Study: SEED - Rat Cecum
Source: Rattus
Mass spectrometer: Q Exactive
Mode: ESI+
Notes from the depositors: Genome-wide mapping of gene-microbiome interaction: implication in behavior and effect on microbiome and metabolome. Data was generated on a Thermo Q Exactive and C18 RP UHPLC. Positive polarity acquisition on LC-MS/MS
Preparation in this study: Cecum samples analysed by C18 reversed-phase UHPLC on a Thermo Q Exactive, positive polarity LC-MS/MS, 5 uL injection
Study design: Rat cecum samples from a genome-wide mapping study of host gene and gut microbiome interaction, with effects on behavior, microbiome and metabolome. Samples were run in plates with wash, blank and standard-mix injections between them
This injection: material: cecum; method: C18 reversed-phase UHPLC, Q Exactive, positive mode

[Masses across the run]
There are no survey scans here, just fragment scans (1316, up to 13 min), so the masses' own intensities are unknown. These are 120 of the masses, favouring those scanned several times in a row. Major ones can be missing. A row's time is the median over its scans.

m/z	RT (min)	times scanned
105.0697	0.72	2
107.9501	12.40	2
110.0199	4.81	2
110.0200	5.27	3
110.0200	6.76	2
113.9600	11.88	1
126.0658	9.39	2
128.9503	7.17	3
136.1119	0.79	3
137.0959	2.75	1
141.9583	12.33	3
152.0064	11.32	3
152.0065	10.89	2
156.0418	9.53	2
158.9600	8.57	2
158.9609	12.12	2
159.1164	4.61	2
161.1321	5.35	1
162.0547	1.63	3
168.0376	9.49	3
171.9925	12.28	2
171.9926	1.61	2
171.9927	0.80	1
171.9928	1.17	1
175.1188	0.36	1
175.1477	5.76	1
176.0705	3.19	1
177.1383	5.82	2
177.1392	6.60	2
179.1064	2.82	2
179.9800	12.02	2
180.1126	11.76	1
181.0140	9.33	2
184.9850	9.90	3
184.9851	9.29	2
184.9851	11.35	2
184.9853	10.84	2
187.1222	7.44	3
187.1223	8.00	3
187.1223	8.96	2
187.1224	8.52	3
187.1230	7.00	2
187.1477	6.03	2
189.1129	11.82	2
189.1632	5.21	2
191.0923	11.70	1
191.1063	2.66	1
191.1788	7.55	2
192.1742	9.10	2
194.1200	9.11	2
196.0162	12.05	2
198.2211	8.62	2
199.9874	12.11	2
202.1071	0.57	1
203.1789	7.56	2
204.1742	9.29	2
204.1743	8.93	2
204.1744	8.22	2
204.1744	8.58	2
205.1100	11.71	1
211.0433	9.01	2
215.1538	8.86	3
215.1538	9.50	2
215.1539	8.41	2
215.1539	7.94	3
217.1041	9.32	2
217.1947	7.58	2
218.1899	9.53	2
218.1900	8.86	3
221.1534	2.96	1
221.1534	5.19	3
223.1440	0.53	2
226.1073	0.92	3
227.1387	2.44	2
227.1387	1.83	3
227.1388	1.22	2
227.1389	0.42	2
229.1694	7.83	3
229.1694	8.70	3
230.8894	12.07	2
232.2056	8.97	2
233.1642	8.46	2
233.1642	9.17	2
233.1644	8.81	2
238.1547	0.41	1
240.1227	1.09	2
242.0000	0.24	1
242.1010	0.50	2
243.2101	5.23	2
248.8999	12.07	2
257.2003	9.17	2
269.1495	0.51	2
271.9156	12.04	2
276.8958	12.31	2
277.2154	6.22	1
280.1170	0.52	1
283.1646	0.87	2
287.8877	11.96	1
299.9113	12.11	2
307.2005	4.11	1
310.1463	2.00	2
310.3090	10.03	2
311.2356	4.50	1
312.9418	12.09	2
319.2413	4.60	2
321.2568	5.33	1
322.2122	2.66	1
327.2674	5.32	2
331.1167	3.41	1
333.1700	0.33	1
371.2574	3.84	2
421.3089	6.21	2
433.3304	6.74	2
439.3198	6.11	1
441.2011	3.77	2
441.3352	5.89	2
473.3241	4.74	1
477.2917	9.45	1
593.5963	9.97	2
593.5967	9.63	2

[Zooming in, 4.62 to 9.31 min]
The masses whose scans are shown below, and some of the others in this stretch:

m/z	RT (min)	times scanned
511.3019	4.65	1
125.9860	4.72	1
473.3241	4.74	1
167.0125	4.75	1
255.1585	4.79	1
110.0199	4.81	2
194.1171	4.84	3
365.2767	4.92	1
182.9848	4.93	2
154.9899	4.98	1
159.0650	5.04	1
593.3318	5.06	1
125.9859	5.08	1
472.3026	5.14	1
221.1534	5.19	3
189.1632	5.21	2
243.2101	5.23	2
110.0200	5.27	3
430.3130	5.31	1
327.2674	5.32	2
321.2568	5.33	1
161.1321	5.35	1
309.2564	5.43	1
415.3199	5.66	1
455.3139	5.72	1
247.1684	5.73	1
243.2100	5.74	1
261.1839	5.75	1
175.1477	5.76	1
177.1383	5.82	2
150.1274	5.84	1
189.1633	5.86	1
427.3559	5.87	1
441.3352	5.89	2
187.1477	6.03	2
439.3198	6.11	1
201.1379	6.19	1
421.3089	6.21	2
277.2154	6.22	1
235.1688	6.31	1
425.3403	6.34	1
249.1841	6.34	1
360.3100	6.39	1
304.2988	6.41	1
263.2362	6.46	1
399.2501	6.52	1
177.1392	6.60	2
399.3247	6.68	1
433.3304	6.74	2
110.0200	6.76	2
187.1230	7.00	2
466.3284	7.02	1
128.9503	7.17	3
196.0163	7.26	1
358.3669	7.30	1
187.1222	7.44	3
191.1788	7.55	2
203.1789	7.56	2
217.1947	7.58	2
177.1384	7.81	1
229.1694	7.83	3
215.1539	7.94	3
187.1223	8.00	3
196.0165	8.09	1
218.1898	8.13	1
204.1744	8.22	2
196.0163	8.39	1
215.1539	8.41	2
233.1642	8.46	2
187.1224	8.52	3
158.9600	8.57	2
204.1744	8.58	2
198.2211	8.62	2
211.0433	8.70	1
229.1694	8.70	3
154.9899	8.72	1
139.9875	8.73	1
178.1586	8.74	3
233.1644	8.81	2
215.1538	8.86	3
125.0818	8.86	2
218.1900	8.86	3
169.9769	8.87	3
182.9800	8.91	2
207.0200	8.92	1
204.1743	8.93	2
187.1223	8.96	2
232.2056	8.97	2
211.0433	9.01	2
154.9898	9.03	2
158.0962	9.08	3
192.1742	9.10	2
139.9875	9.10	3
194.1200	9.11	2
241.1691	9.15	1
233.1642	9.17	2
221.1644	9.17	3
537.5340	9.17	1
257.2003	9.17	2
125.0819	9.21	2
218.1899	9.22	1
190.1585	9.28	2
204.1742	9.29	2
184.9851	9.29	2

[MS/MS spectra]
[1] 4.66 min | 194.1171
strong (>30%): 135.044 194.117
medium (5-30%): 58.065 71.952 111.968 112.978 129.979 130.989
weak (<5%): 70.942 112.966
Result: Likely formula C11H16NO2 ([M]+, ion C11H16NO2+).
Peak formulas, by exact mass: m/z 58.065 C3H8N+ | m/z 135.044 C8H7O2+ | m/z 194.117 C11H16NO2+ precursor
Possible structures for C11H16NO2 [M]+ (probability): (4-carboxyphenyl)methyl-trimethylazanium, C[N+](C)(C)Cc1ccc(C(=O)O)cc1 (48%) | (3-carboxyphenyl)methyl-trimethylazanium, C[N+](C)(C)Cc1cccc(C(=O)O)c1 (3%) | other (49%)

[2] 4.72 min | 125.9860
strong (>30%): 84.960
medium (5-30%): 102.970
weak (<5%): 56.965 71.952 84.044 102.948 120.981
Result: Likely calcium adduct ion: CaC3H4NO2+.

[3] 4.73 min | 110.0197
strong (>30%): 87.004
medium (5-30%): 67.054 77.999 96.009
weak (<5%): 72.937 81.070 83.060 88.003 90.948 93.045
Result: Likely inorganic or metal-containing ion. This scan alone may not settle the call.

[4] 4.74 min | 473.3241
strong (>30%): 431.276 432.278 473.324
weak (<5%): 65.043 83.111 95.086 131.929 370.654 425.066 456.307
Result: Best ion formula, uncertain: C29H45O5+. This scan alone may not settle the call.

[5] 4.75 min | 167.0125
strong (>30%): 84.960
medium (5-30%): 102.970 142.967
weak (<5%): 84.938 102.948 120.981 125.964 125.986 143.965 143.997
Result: Likely inorganic or metal-containing ion.

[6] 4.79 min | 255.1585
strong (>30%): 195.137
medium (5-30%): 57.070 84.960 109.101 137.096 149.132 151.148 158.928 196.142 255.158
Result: Likely formula C14H22O4 ([M+H]+, ion C14H23O4+).
Peak formulas, by exact mass: m/z 57.070 C4H9+ | m/z 109.101 C8H13+ | m/z 137.096 C9H13O+ | m/z 149.132 C11H17+ | m/z 151.148 C11H19+ | m/z 195.137 C12H19O2+ | m/z 255.158 C14H23O4+ precursor

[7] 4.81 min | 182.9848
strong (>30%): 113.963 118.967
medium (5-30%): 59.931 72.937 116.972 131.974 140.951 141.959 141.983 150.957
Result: Likely inorganic or metal-containing ion.

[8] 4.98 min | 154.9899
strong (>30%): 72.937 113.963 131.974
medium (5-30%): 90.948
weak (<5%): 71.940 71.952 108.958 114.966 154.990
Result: Likely inorganic or metal-containing ion.

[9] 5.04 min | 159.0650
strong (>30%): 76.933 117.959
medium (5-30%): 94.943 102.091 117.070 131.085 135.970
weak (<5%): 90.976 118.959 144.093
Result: Likely inorganic or metal-containing ion. This scan alone may not settle the call.

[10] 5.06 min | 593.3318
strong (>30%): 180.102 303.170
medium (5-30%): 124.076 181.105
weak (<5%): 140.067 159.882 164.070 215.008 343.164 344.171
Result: [M+H]+ of C33H44N4O6; best candidate, uncertain: Urobilinogen, CCC1=C(C)C(Cc2[nH]c(Cc3[nH]c(CC4NC(=O)C(C)=C4CC)c(C)c3CCC(=O)O)c(CCC(=O)O)c2C)NC1=O.
Peak formulas, by exact mass: m/z 124.076 C7H10NO+ | m/z 180.102 C10H14NO2+ | m/z 303.170 C17H23N2O3+
Possible structures for C33H44N4O6 [M+H]+ (probability): Urobilinogen, CCC1=C(C)C(Cc2[nH]c(Cc3[nH]c(CC4NC(=O)C(C)=C4CC)c(C)c3CCC(=O)O)c(CCC(=O)O)c2C)NC1=O (63%) | CCC1=C(C)C(Cc2[nH]c(Cc3[nH]c(CC4NC(=O)C(CC)=C4C)c(C)c3CCC(=O)O)c(CCC(=O)O)c2C)NC1=O (6%) | other (31%)

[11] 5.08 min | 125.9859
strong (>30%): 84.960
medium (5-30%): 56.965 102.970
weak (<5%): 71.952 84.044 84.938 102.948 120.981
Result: Likely calcium adduct ion: CaC3H4NO2+.

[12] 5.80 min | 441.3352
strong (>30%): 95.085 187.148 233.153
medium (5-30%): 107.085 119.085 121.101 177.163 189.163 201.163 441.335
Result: Composition C29H45O3+; not identified further. Likely class: Prenol lipids.
Peak formulas, by exact mass: m/z 95.085 C7H11+ | m/z 107.085 C8H11+ | m/z 119.085 C9H11+ | m/z 121.101 C9H13+ | m/z 177.163 C13H21+ | m/z 187.148 C14H19+ | m/z 189.163 C14H21+ | m/z 201.163 C15H21+ | m/z 233.153 C15H21O2+ | m/z 441.335 C29H45O3+ precursor

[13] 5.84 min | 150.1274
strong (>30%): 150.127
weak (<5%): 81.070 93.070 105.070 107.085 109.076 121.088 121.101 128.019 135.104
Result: Composition C10H16N+; not identified further.
Peak formulas, by exact mass: m/z 81.070 C6H9+ | m/z 93.070 C7H9+ | m/z 105.070 C8H9+ | m/z 107.085 C8H11+ | m/z 121.088 C8H11N+• | m/z 121.101 C9H13+ | m/z 135.104 C9H13N+• | m/z 150.127 C10H16N+ precursor

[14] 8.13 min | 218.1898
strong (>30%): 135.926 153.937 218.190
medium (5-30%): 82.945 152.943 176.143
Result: Likely inorganic or metal-containing ion. This scan alone may not settle the call.

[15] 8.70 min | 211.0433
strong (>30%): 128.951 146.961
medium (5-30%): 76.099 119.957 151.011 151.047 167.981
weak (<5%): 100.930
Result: Likely inorganic or metal-containing ion.

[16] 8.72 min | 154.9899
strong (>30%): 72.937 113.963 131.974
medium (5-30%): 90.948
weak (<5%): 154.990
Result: Likely inorganic or metal-containing ion.

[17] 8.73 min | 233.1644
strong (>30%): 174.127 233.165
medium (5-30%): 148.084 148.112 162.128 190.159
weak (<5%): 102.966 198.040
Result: Likely formula C14H20N2O ([M+H]+, ion C14H21N2O+).
Peak formulas, by exact mass: m/z 148.112 C10H14N+ | m/z 162.128 C11H16N+ | m/z 174.127 C12H16N+ | m/z 190.159 C13H20N+ | m/z 233.165 C14H21N2O+ precursor

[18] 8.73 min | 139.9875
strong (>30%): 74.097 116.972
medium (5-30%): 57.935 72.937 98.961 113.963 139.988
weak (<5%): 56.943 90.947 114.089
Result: Likely inorganic or metal-containing ion.

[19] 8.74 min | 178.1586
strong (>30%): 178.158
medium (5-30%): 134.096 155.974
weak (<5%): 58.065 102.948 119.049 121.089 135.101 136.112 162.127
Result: Best ion formula, uncertain: C12H20N+.

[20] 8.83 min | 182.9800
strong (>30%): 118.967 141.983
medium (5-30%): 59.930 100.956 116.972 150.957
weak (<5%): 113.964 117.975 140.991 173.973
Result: Likely inorganic or metal-containing ion.

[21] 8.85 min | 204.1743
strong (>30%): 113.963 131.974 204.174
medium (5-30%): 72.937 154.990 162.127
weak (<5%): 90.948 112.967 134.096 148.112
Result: Best ion formula, uncertain: C14H22N+. This spectrum alone may not be enough to confirm it. Some main peaks are unassigned, so the spectrum may be mixed.

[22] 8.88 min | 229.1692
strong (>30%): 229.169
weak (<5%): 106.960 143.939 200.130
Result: Likely formula C15H20N2 ([M+H]+, ion C15H21N2+).

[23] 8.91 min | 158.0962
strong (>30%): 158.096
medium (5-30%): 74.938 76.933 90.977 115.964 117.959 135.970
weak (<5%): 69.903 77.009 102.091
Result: Likely inorganic or metal-containing ion.

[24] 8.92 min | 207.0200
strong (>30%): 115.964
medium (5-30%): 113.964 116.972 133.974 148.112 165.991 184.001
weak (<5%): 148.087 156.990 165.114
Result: Likely inorganic or metal-containing ion. This scan alone may not settle the call.

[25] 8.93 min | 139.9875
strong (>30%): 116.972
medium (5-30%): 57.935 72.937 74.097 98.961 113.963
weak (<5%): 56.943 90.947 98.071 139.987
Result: Likely inorganic or metal-containing ion.

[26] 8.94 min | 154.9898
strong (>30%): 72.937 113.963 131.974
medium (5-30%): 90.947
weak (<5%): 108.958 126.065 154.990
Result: Likely inorganic or metal-containing ion.

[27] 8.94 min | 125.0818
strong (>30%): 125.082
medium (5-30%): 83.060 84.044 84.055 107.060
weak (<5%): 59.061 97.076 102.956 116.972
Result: Best ion formula, uncertain: C5H9N4+.
Peak formulas, by exact mass: m/z 59.061 C2H7N2+ | m/z 83.060 C4H7N2+ | m/z 84.055 C3H6N3+ | m/z 125.082 C5H9N4+ precursor

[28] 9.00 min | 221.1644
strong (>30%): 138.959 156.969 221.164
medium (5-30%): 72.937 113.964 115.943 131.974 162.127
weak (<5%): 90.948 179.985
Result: Likely inorganic or metal-containing ion.

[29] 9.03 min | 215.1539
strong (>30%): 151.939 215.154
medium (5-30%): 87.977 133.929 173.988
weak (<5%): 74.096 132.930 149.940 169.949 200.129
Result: Likely inorganic or metal-containing ion.

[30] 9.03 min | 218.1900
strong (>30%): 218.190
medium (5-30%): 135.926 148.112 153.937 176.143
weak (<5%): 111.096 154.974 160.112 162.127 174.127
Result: Best ion formula, uncertain: C15H24N+.

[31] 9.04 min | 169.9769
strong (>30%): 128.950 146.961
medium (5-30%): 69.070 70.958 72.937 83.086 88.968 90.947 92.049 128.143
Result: Likely inorganic or metal-containing ion.

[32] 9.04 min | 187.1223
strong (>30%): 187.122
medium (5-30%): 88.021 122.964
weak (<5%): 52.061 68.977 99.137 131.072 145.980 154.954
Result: Best ion formula, uncertain: C12H15N2+. This ion alone may not settle the call.

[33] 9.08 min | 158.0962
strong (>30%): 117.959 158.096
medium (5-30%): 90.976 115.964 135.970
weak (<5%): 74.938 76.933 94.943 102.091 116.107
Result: Likely inorganic or metal-containing ion.

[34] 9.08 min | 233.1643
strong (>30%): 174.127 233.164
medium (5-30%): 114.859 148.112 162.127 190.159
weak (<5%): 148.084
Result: Likely formula C14H20N2O ([M+H]+, ion C14H21N2O+).
Peak formulas, by exact mass: m/z 148.112 C10H14N+ | m/z 162.127 C11H16N+ | m/z 174.127 C12H16N+ | m/z 190.159 C13H20N+ | m/z 233.164 C14H21N2O+ precursor

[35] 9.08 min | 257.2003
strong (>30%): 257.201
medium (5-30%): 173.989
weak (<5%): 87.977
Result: Best ion formula, uncertain: C17H25N2+. This ion alone may not settle the call.

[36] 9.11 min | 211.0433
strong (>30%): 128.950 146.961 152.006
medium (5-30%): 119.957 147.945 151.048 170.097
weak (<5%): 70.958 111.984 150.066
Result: Likely inorganic or metal-containing ion.

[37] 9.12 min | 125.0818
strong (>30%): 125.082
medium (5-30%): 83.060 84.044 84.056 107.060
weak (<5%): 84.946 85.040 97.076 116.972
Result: Best ion formula, uncertain: C5H9N4+.

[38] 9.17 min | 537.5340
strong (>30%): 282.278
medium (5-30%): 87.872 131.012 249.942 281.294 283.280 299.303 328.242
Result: Tentatively N-[2-(hexadecanoylamino)ethyl]hexadecanamide, CCCCCCCCCCCCCCCC(=O)NCCNC(=O)CCCCCCCCCCCCCCC or a related isomer (C34H68N2O2, [M+H]+). Likely class: Fatty Acyls.
Peak formulas, by exact mass: m/z 281.294 C18H37N2+ | m/z 282.278 C18H36NO+

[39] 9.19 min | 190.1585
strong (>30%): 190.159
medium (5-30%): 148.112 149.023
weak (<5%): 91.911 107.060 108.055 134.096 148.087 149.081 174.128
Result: Best ion formula, uncertain: C13H20N+.
Peak formulas, by exact mass: m/z 134.096 C9H12N+ | m/z 148.112 C10H14N+ | m/z 174.128 C12H16N+ | m/z 190.159 C13H20N+ precursor

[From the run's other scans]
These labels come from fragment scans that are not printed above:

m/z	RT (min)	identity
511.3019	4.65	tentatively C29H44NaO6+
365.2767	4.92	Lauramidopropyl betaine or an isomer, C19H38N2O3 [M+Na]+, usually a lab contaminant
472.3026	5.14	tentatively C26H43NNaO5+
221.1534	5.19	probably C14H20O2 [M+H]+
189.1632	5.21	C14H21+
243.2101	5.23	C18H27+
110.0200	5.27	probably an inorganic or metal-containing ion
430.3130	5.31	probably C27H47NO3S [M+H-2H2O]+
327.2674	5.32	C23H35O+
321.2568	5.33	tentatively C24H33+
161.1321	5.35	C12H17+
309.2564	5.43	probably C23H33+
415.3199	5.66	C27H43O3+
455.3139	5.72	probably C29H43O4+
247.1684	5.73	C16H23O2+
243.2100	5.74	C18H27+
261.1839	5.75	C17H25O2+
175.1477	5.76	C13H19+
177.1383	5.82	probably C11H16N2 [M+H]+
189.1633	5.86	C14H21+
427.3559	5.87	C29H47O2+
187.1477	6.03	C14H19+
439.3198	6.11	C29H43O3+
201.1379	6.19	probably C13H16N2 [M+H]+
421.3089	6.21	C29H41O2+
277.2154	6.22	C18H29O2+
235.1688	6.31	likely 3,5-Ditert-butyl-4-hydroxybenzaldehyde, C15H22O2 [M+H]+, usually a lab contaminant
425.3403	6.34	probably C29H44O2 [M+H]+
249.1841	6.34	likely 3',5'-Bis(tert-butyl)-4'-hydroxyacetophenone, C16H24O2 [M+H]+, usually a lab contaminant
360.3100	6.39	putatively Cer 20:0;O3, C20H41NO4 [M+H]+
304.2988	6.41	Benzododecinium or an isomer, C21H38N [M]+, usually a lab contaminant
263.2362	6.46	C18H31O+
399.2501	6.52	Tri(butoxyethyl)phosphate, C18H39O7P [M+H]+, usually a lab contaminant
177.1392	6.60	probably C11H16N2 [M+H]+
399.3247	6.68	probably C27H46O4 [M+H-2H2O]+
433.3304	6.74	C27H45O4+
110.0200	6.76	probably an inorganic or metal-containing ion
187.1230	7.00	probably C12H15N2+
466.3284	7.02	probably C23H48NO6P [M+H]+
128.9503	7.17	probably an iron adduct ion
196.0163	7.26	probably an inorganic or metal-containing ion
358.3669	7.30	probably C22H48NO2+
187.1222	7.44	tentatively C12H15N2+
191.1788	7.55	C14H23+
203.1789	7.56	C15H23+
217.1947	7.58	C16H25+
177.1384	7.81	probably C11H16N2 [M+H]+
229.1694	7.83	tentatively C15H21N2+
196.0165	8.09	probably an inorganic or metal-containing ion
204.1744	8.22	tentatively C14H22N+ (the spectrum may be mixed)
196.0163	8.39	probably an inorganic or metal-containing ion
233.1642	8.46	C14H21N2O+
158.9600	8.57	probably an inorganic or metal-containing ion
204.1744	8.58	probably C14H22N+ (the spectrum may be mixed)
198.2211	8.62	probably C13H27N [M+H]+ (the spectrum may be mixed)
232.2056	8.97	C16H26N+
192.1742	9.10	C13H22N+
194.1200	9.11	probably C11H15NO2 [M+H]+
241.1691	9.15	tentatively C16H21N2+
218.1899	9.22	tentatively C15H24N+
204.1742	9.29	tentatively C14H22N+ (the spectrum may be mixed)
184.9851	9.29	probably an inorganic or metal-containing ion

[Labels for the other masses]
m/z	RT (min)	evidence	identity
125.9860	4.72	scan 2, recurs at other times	probably a calcium adduct ion (perhaps background, or a peak's tail)
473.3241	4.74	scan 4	tentatively C29H45O5+
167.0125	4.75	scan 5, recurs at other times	probably an inorganic or metal-containing ion (perhaps background, or a peak's tail)
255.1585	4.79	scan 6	probably C14H22O4 [M+H]+
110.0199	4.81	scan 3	probably an inorganic or metal-containing ion
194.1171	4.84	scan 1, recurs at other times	probably C11H16NO2 [M]+ (perhaps background, or a peak's tail)
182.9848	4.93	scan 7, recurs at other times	probably an inorganic or metal-containing ion (perhaps background, or a peak's tail)
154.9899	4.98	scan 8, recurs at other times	probably an inorganic or metal-containing ion (perhaps background, or a peak's tail)
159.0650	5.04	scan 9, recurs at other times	probably an inorganic or metal-containing ion (perhaps background, or a peak's tail)
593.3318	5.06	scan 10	tentatively Urobilinogen, C33H44N4O6 [M+H]+
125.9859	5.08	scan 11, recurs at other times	probably a calcium adduct ion (perhaps background, or a peak's tail)
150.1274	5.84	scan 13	C10H16N+
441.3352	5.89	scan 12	C29H45O3+
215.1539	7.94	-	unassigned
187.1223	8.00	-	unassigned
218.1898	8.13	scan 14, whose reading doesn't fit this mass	unassigned
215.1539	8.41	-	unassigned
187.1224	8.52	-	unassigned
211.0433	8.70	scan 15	probably an inorganic or metal-containing ion
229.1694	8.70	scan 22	probably C15H20N2 [M+H]+
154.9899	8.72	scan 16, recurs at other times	probably an inorganic or metal-containing ion (perhaps background, or a peak's tail)
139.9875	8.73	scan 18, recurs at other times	probably an inorganic or metal-containing ion (perhaps background, or a peak's tail)
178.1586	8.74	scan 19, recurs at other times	tentatively C12H20N+ (perhaps background, or a peak's tail)
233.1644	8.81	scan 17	probably C14H20N2O [M+H]+
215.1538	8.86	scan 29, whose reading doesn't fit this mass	unassigned
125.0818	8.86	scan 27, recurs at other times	tentatively C5H9N4+ (perhaps background, or a peak's tail)
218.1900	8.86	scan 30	tentatively C15H24N+
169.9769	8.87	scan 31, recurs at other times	probably an inorganic or metal-containing ion (perhaps background, or a peak's tail)
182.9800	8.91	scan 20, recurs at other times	probably an inorganic or metal-containing ion (perhaps background, or a peak's tail)
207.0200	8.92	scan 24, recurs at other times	probably an inorganic or metal-containing ion (perhaps background, or a peak's tail)
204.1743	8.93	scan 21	tentatively C14H22N+ (the spectrum may be mixed)
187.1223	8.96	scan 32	tentatively C12H15N2+
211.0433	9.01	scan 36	probably an inorganic or metal-containing ion
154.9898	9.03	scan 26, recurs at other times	probably an inorganic or metal-containing ion (perhaps background, or a peak's tail)
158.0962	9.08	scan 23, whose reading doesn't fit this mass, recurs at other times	unassigned (perhaps background, or a peak's tail)
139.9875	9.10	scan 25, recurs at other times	probably an inorganic or metal-containing ion (perhaps background, or a peak's tail)
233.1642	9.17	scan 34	probably C14H20N2O [M+H]+
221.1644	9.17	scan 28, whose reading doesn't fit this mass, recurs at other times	unassigned (perhaps background, or a peak's tail)
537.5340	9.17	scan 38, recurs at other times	tentatively N-[2-(hexadecanoylamino)ethyl]hexadecanamide or an isomer, C34H68N2O2 [M+H]+, usually a lab contaminant (perhaps background, or a peak's tail)
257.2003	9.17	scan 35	tentatively C17H25N2+
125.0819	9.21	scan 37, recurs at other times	tentatively C5H9N4+ (perhaps background, or a peak's tail)
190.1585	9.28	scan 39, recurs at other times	tentatively C13H20N+ (perhaps background, or a peak's tail)